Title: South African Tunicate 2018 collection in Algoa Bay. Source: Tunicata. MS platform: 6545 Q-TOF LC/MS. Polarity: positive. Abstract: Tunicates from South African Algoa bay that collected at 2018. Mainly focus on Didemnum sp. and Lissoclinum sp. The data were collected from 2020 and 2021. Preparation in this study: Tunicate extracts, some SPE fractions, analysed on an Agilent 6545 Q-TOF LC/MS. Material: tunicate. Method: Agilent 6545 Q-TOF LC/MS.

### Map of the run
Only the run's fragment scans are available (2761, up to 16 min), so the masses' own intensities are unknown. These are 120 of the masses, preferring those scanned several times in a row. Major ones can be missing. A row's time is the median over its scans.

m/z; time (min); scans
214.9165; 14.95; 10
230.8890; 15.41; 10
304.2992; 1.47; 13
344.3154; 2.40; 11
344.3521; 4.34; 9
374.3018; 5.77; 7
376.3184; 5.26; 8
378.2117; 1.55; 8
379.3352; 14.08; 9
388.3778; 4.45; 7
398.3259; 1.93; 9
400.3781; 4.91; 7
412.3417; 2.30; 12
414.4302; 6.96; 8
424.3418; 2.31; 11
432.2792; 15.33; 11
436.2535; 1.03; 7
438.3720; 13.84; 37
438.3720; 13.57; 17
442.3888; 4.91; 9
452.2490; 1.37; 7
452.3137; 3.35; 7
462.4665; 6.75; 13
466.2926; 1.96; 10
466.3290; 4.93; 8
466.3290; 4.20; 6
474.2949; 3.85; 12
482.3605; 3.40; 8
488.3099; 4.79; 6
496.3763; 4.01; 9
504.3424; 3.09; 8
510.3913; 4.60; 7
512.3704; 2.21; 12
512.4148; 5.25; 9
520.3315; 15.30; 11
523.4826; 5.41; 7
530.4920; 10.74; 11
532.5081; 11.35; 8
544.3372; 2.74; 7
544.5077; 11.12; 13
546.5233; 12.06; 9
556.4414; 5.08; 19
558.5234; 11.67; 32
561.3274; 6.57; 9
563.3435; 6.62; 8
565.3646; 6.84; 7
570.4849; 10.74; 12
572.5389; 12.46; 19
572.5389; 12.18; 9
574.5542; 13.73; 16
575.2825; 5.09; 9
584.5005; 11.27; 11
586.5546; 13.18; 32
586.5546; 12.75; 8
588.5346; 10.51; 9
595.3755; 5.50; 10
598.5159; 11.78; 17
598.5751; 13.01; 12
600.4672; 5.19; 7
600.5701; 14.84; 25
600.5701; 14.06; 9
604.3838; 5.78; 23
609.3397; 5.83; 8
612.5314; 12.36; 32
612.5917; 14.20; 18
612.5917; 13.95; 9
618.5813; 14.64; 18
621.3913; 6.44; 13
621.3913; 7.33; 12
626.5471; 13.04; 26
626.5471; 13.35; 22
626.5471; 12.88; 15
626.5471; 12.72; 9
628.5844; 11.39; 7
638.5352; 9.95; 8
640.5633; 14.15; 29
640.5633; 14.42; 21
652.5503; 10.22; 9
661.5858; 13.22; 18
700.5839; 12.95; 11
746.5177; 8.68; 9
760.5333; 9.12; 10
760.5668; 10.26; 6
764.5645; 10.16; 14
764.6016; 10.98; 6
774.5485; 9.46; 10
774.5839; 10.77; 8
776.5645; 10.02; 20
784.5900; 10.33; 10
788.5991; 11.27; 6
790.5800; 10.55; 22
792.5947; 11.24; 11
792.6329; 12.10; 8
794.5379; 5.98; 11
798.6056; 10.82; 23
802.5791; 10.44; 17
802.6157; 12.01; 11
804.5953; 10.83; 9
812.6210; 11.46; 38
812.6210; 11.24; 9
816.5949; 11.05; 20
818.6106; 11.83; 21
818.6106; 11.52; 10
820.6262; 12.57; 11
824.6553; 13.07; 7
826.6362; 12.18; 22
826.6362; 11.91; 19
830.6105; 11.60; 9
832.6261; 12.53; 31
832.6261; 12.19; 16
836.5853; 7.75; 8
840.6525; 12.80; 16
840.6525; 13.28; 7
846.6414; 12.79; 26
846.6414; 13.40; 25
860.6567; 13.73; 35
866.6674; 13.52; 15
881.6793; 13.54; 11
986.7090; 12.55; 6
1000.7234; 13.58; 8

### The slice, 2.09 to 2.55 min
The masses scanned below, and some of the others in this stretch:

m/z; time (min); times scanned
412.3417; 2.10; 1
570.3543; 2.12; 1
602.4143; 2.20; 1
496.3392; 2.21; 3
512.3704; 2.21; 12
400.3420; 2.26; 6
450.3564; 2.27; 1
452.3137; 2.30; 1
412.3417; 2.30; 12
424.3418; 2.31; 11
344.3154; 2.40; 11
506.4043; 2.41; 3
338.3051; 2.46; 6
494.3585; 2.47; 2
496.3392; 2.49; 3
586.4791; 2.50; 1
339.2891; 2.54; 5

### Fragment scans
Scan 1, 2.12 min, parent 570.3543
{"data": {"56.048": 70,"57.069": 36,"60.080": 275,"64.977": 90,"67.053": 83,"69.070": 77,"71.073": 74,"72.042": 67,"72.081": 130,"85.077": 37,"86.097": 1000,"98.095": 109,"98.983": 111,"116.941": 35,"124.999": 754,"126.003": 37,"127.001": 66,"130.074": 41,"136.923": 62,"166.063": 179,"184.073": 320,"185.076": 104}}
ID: Composition C30H53NO7P+; not identified further.
Fragment ions: 56.048 C3H6N+; 60.080 C3H10N+; 67.053 C5H7+; 69.070 C5H9+; 72.081 C4H10N+; 86.097 C5H12N+; 98.983 H4O4P+; 124.999 C2H6O4P+; 166.063 C5H13NO3P+; 184.073 C5H15NO4P+

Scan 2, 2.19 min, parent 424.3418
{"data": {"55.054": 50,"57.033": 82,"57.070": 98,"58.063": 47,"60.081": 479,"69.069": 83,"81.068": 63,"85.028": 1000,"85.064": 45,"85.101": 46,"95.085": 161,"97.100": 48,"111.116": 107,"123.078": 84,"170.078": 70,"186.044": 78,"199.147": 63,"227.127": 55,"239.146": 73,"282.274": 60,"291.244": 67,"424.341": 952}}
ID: Composition C25H46NO4+; not identified further.
Fragment ions: 55.054 C4H7+; 57.033 C3H5O+; 57.070 C4H9+; 60.081 C3H10N+; 69.069 C5H9+; 85.028 C4H5O2+; 85.064 C5H9O+; 85.101 C6H13+; 95.085 C7H11+; 97.100 C7H13+; 111.116 C8H15+; 199.147 C15H19+; 227.127 C12H19O4+; 424.341 C25H46NO4+ precursor

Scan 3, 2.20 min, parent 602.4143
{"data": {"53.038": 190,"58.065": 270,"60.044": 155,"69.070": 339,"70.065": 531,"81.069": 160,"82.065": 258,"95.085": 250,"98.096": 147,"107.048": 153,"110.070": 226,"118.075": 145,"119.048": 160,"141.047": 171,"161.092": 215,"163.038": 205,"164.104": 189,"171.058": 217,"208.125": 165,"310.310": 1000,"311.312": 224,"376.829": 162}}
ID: Low-mass fragments fit 110.070 C5H8N3+, 98.096 C6H12N+, 95.085 C7H11+, 82.065 C5H8N+, 81.069 C6H9+, 70.065 C4H8N+, 69.070 C5H9+, 60.044 C2H6NO+, 58.065 C3H8N+, 53.038 C4H5+.

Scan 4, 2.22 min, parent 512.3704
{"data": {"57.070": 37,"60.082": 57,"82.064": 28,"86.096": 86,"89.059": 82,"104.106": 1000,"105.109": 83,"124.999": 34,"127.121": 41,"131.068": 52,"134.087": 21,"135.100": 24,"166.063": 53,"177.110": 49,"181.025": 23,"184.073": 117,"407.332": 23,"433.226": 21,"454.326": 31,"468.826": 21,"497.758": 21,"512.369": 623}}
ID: Ion C25H55NO7P+, likely [M+H]+ of C25H54NO7P; structure open. Likely class: Glycerophospholipids.
Fragment ions: 86.096 C5H12N+; 104.106 C5H14NO+; 166.063 C5H13NO3P+; 184.073 C5H15NO4P+; 512.369 C25H55NO7P+ precursor

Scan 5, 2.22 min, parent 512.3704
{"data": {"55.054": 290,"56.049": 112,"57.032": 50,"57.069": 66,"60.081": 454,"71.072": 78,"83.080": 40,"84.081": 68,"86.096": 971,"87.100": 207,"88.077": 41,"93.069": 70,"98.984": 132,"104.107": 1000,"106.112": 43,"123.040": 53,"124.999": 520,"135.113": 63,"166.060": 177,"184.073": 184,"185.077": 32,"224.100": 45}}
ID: Ion C25H55NO7P+, likely [M+H]+ of C25H54NO7P; structure open. Likely class: Glycerophospholipids.
Structure candidates for C25H54NO7P [M+H]+, most likely first: 1-O-(2-methoxyhexadecyl)-glycerol-3-phosphocholine, CCCCCCCCCCCCCCC(COCC(O)COP(=O)([O-])OCC[N+](C)(C)C)OC 0.22; CCCCCCCCCCCCCCCC(C)(O)OCC(O)COP(=O)([O-])OCC[N+](C)(C)C 0.04; not listed 0.74
Fragment ions: 55.054 C4H7+; 56.049 C3H6N+; 57.069 C4H9+; 60.081 C3H10N+; 84.081 C5H10N+; 86.096 C5H12N+; 93.069 C7H9+; 98.984 H4O4P+; 104.107 C5H14NO+; 124.999 C2H6O4P+; 184.073 C5H15NO4P+

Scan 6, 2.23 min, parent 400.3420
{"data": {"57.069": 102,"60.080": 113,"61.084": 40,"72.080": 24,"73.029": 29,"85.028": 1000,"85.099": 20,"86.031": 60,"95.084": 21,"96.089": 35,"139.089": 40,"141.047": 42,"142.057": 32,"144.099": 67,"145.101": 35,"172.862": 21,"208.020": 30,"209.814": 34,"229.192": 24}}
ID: Composition C23H46NO4+; not identified further. A better scan would help confirm this.
Fragment ions: 57.069 C4H9+; 60.080 C3H10N+; 85.028 C4H5O2+

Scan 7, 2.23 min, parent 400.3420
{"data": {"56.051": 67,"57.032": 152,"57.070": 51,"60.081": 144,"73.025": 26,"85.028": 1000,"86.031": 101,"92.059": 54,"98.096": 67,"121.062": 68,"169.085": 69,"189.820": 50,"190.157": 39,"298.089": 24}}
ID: Composition C23H46NO4+; not identified further. Likely class: Fatty Acyls. A better scan would help confirm this.
Fragment ions: 57.070 C4H9+; 60.081 C3H10N+; 85.028 C4H5O2+; 98.096 C6H12N+; 169.085 C9H13O3+

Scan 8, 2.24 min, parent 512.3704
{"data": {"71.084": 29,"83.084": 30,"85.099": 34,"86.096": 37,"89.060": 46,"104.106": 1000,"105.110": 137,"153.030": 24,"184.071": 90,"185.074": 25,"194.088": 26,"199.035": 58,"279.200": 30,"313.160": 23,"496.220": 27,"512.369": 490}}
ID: Ion C25H55NO7P+, likely [M+H]+ of C25H54NO7P; structure open. A better scan would help confirm this.
Structure candidates for C25H54NO7P [M+H]+, most likely first: 1-O-(2-methoxyhexadecyl)-glycerol-3-phosphocholine, CCCCCCCCCCCCCCC(COCC(O)COP(=O)([O-])OCC[N+](C)(C)C)OC 0.20; CCCCCCCCCCCCCCCC(C)(O)OCC(O)COP(=O)([O-])OCC[N+](C)(C)C 0.03; not listed 0.77
Fragment ions: 104.106 C5H14NO+; 199.035 C5H12O6P+; 512.369 C25H55NO7P+ precursor

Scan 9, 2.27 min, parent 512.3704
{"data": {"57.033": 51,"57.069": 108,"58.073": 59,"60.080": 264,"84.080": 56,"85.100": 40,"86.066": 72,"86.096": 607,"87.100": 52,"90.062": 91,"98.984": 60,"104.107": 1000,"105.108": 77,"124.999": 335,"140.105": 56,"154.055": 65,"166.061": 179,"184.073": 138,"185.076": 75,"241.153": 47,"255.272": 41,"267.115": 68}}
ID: Ion C25H55NO7P+, likely [M+H]+ of C25H54NO7P; structure open. Likely class: Glycerophospholipids.
Structure candidates for C25H54NO7P [M+H]+, most likely first: 1-O-(2-methoxyhexadecyl)-glycerol-3-phosphocholine, CCCCCCCCCCCCCCC(COCC(O)COP(=O)([O-])OCC[N+](C)(C)C)OC 0.22; CCCCCCCCCCCCCCCC(C)(O)OCC(O)COP(=O)([O-])OCC[N+](C)(C)C 0.04; not listed 0.74
Fragment ions: 57.033 C3H5O+; 57.069 C4H9+; 60.080 C3H10N+; 84.080 C5H10N+; 86.096 C5H12N+; 98.984 H4O4P+; 104.107 C5H14NO+; 124.999 C2H6O4P+; 166.061 C5H13NO3P+; 184.073 C5H15NO4P+

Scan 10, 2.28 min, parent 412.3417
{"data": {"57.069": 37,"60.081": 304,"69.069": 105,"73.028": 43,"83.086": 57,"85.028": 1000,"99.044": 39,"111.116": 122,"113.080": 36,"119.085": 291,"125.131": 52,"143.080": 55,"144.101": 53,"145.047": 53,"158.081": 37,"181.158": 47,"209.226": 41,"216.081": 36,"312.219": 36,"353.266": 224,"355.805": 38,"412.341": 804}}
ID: Lipid: CAR 17:1 (C24H45NO4, [M+H]+).
Fragment ions: 60.081 C3H10N+; 73.028 C3H5O2+; 85.028 C4H5O2+; 111.116 C8H15+; 119.085 C9H11+; 125.131 C9H17+; 144.101 C7H14NO2+; 181.158 C12H21O+; 209.226 C15H29+; 353.266 C21H37O4+ (C3H9N lost); 412.341 C24H46NO4+ precursor

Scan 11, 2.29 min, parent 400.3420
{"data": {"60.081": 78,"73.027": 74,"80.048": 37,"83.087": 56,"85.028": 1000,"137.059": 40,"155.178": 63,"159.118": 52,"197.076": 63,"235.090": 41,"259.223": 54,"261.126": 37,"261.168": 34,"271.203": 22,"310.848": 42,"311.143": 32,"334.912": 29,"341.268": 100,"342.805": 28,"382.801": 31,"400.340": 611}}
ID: Level 3: CAR 16:0 | C23H45NO4 | [M+H]+.
Fragment ions: 60.081 C3H10N+; 85.028 C4H5O2+; 155.178 C11H23+; 341.268 C20H37O4+ (C3H9N lost); 400.340 C23H46NO4+ precursor

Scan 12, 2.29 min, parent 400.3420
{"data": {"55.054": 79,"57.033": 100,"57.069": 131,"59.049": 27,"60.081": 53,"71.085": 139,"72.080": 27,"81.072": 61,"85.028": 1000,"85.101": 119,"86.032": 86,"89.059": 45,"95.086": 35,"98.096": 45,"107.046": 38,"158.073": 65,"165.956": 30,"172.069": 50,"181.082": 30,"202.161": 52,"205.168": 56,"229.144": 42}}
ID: Tentative: CAR 16:0 (C23H45NO4, [M+H]+).
Fragment ions: 57.033 C3H5O+; 57.069 C4H9+; 60.081 C3H10N+; 71.085 C5H11+; 85.028 C4H5O2+; 85.101 C6H13+; 95.086 C7H11+

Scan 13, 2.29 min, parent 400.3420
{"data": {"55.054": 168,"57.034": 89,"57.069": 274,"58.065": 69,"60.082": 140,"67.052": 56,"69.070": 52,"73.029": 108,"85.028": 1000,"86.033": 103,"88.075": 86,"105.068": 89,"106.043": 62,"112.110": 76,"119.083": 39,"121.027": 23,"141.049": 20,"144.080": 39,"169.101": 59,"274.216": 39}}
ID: Level 3: C23H45NO4 | [M+H]+ | CAR 16:0 or isomer.
Fragment ions: 55.054 C4H7+; 57.034 C3H5O+; 57.069 C4H9+; 58.065 C3H8N+; 85.028 C4H5O2+

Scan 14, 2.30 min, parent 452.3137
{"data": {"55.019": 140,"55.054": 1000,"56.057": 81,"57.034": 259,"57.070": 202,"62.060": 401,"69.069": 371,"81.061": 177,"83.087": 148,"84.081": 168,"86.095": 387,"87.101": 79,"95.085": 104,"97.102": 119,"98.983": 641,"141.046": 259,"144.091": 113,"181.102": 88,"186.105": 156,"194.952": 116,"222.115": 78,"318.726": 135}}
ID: Ion formula probably C22H47NO6P+.
Fragment ions: 55.054 C4H7+; 57.034 C3H5O+; 57.070 C4H9+; 69.069 C5H9+; 95.085 C7H11+; 97.102 C7H13+; 98.983 H4O4P+

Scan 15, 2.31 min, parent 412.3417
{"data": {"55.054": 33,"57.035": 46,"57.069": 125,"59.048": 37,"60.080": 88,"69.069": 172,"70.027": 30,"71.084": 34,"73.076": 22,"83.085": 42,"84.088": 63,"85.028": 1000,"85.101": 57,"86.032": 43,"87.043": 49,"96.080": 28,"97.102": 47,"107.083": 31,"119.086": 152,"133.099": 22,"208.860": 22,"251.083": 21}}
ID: Composition C24H46NO4+; not identified further.
Fragment ions: 57.069 C4H9+; 60.080 C3H10N+; 69.069 C5H9+; 83.085 C6H11+; 85.028 C4H5O2+; 85.101 C6H13+; 87.043 C4H7O2+; 119.086 C9H11+

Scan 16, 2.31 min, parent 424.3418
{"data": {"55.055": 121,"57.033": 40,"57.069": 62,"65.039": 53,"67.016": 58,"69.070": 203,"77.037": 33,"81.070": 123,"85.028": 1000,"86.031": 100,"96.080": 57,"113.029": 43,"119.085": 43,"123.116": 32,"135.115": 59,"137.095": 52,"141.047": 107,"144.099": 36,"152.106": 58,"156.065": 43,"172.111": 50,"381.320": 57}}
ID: Composition C25H46NO4+; not identified further.
Fragment ions: 57.033 C3H5O+; 57.069 C4H9+; 65.039 C5H5+; 69.070 C5H9+; 81.070 C6H9+; 85.028 C4H5O2+; 96.080 C6H10N+; 119.085 C9H11+; 137.095 C9H13O+; 152.106 C9H14NO+; 156.065 C7H10NO3+; 172.111 C12H14N+

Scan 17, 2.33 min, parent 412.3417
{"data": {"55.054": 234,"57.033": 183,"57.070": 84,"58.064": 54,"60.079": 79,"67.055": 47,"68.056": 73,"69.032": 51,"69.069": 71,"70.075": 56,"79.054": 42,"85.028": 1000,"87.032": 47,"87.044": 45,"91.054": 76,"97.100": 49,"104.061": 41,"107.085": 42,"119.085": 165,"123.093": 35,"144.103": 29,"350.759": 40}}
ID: Composition C24H46NO4+; not identified further. Likely class: Fatty Acyls.
Fragment ions: 55.054 C4H7+; 57.033 C3H5O+; 57.070 C4H9+; 67.055 C5H7+; 69.069 C5H9+; 79.054 C6H7+; 85.028 C4H5O2+; 87.044 C4H7O2+; 91.054 C7H7+; 107.085 C8H11+; 119.085 C9H11+

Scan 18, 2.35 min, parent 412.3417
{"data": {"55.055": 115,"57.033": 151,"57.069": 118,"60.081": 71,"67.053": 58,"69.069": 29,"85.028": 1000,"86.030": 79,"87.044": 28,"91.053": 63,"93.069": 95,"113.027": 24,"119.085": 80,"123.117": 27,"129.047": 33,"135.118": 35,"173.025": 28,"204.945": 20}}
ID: Composition C24H46NO4+; not identified further.
Fragment ions: 55.055 C4H7+; 57.033 C3H5O+; 57.069 C4H9+; 60.081 C3H10N+; 85.028 C4H5O2+; 91.053 C7H7+; 93.069 C7H9+; 119.085 C9H11+

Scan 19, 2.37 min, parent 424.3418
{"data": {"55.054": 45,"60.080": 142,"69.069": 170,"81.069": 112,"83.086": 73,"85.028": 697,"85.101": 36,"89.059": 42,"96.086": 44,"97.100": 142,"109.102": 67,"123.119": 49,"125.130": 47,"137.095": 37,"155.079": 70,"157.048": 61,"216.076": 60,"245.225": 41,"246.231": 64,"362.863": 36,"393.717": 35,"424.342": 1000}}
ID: Composition C25H46NO4+; not identified further.
Fragment ions: 55.054 C4H7+; 60.080 C3H10N+; 69.069 C5H9+; 81.069 C6H9+; 83.086 C6H11+; 85.028 C4H5O2+; 85.101 C6H13+; 97.100 C7H13+; 109.102 C8H13+; 137.095 C9H13O+; 157.048 C7H9O4+; 245.225 C18H29+; 424.342 C25H46NO4+ precursor

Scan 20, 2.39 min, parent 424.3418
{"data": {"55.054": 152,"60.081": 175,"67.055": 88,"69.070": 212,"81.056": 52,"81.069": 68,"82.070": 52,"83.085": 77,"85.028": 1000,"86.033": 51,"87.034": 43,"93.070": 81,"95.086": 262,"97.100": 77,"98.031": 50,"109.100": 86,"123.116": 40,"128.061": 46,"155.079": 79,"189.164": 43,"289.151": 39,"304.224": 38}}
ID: Composition C25H46NO4+; not identified further. Likely class: Fatty Acyls.
Fragment ions: 55.054 C4H7+; 60.081 C3H10N+; 67.055 C5H7+; 69.070 C5H9+; 81.069 C6H9+; 83.085 C6H11+; 85.028 C4H5O2+; 93.070 C7H9+; 95.086 C7H11+; 109.100 C8H13+; 189.164 C14H21+

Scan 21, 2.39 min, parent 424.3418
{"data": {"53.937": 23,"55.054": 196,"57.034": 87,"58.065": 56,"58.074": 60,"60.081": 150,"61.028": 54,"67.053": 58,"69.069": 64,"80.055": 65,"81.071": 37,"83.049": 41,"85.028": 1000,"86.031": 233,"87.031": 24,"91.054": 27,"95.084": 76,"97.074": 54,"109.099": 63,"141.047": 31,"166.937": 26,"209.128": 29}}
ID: Composition C25H46NO4+; not identified further.
Fragment ions: 55.054 C4H7+; 57.034 C3H5O+; 58.065 C3H8N+; 60.081 C3H10N+; 61.028 C2H5O2+; 67.053 C5H7+; 83.049 C5H7O+; 85.028 C4H5O2+

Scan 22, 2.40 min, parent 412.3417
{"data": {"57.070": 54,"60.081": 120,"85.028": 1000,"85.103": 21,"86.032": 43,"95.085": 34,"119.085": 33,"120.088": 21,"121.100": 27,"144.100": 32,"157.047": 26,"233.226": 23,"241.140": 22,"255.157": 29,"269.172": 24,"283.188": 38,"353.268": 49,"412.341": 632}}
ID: [M+H]+ of CAR 17:1, C24H45NO4 (rule-based lipid annotation). The chain is known only by its carbons and double bonds.
Fragment ions: 57.070 C4H9+; 60.081 C3H10N+; 85.028 C4H5O2+; 353.268 C21H37O4+ (C3H9N lost); 412.341 C24H46NO4+ precursor

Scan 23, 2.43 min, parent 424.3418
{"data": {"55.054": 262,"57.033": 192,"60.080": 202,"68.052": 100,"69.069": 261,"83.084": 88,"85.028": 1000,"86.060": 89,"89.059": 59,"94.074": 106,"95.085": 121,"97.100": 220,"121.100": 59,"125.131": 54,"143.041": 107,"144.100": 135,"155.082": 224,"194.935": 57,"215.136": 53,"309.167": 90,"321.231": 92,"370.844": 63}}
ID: [M+H]+ of C25H45NO4. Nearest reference: CAR 18:2; the fit is partial. Double-bond position and branching are not determined.
Fragment ions: 55.054 C4H7+; 57.033 C3H5O+; 60.080 C3H10N+; 69.069 C5H9+; 85.028 C4H5O2+; 95.085 C7H11+; 97.100 C7H13+

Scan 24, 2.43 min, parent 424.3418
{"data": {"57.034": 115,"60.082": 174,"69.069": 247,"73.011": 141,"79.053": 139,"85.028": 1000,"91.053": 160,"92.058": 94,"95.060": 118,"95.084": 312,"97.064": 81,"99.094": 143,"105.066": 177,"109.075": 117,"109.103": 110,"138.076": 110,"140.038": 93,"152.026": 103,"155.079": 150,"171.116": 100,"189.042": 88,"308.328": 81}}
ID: Composition C25H46NO4+; not identified further.
Fragment ions: 69.069 C5H9+; 79.053 C6H7+; 85.028 C4H5O2+; 91.053 C7H7+; 95.084 C7H11+; 97.064 C6H9O+; 138.076 C4H12NO4+; 171.116 C13H15+; 308.328 C21H42N+

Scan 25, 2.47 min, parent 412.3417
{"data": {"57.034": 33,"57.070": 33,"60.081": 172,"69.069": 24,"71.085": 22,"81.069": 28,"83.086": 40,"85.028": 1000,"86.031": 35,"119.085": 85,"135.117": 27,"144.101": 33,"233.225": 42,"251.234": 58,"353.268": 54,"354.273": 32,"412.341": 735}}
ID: Fragments are those of a acylcarnitine. Mass fits CAR 17:1, C24H45NO4, as [M+H]+.
Fragment ions: 60.081 C3H10N+; 85.028 C4H5O2+; 119.085 C9H11+; 233.225 C17H29+; 353.268 C21H37O4+ (C3H9N lost); 412.341 C24H46NO4+ precursor

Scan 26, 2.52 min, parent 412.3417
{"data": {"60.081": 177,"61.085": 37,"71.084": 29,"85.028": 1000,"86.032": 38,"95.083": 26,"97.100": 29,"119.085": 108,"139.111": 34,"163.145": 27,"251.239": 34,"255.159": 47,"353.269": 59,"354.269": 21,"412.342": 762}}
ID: Lipid: CAR 17:1 (C24H45NO4, [M+H]+).
Fragment ions: 60.081 C3H10N+; 85.028 C4H5O2+; 119.085 C9H11+; 255.159 C14H23O4+; 353.269 C21H37O4+ (C3H9N lost); 412.342 C24H46NO4+ precursor

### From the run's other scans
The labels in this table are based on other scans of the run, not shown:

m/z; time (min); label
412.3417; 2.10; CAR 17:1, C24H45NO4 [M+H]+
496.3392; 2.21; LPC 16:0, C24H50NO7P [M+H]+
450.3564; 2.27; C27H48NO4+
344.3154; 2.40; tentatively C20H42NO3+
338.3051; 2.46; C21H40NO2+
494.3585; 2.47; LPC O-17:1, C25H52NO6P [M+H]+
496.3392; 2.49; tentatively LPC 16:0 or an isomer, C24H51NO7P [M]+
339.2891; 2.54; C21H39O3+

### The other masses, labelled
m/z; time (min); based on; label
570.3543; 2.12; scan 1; C30H53NO7P+
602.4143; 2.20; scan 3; no label
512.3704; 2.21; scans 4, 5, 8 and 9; probably C25H54NO7P [M+H]+
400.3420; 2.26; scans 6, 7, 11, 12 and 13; CAR 16:0, C23H45NO4 [M+H]+
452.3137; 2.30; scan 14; tentatively C22H47NO6P+
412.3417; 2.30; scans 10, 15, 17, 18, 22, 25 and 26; CAR 17:1, C24H45NO4 [M+H]+
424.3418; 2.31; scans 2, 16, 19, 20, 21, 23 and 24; tentatively CAR 18:2 or an isomer, C25H45NO4 [M+H]+
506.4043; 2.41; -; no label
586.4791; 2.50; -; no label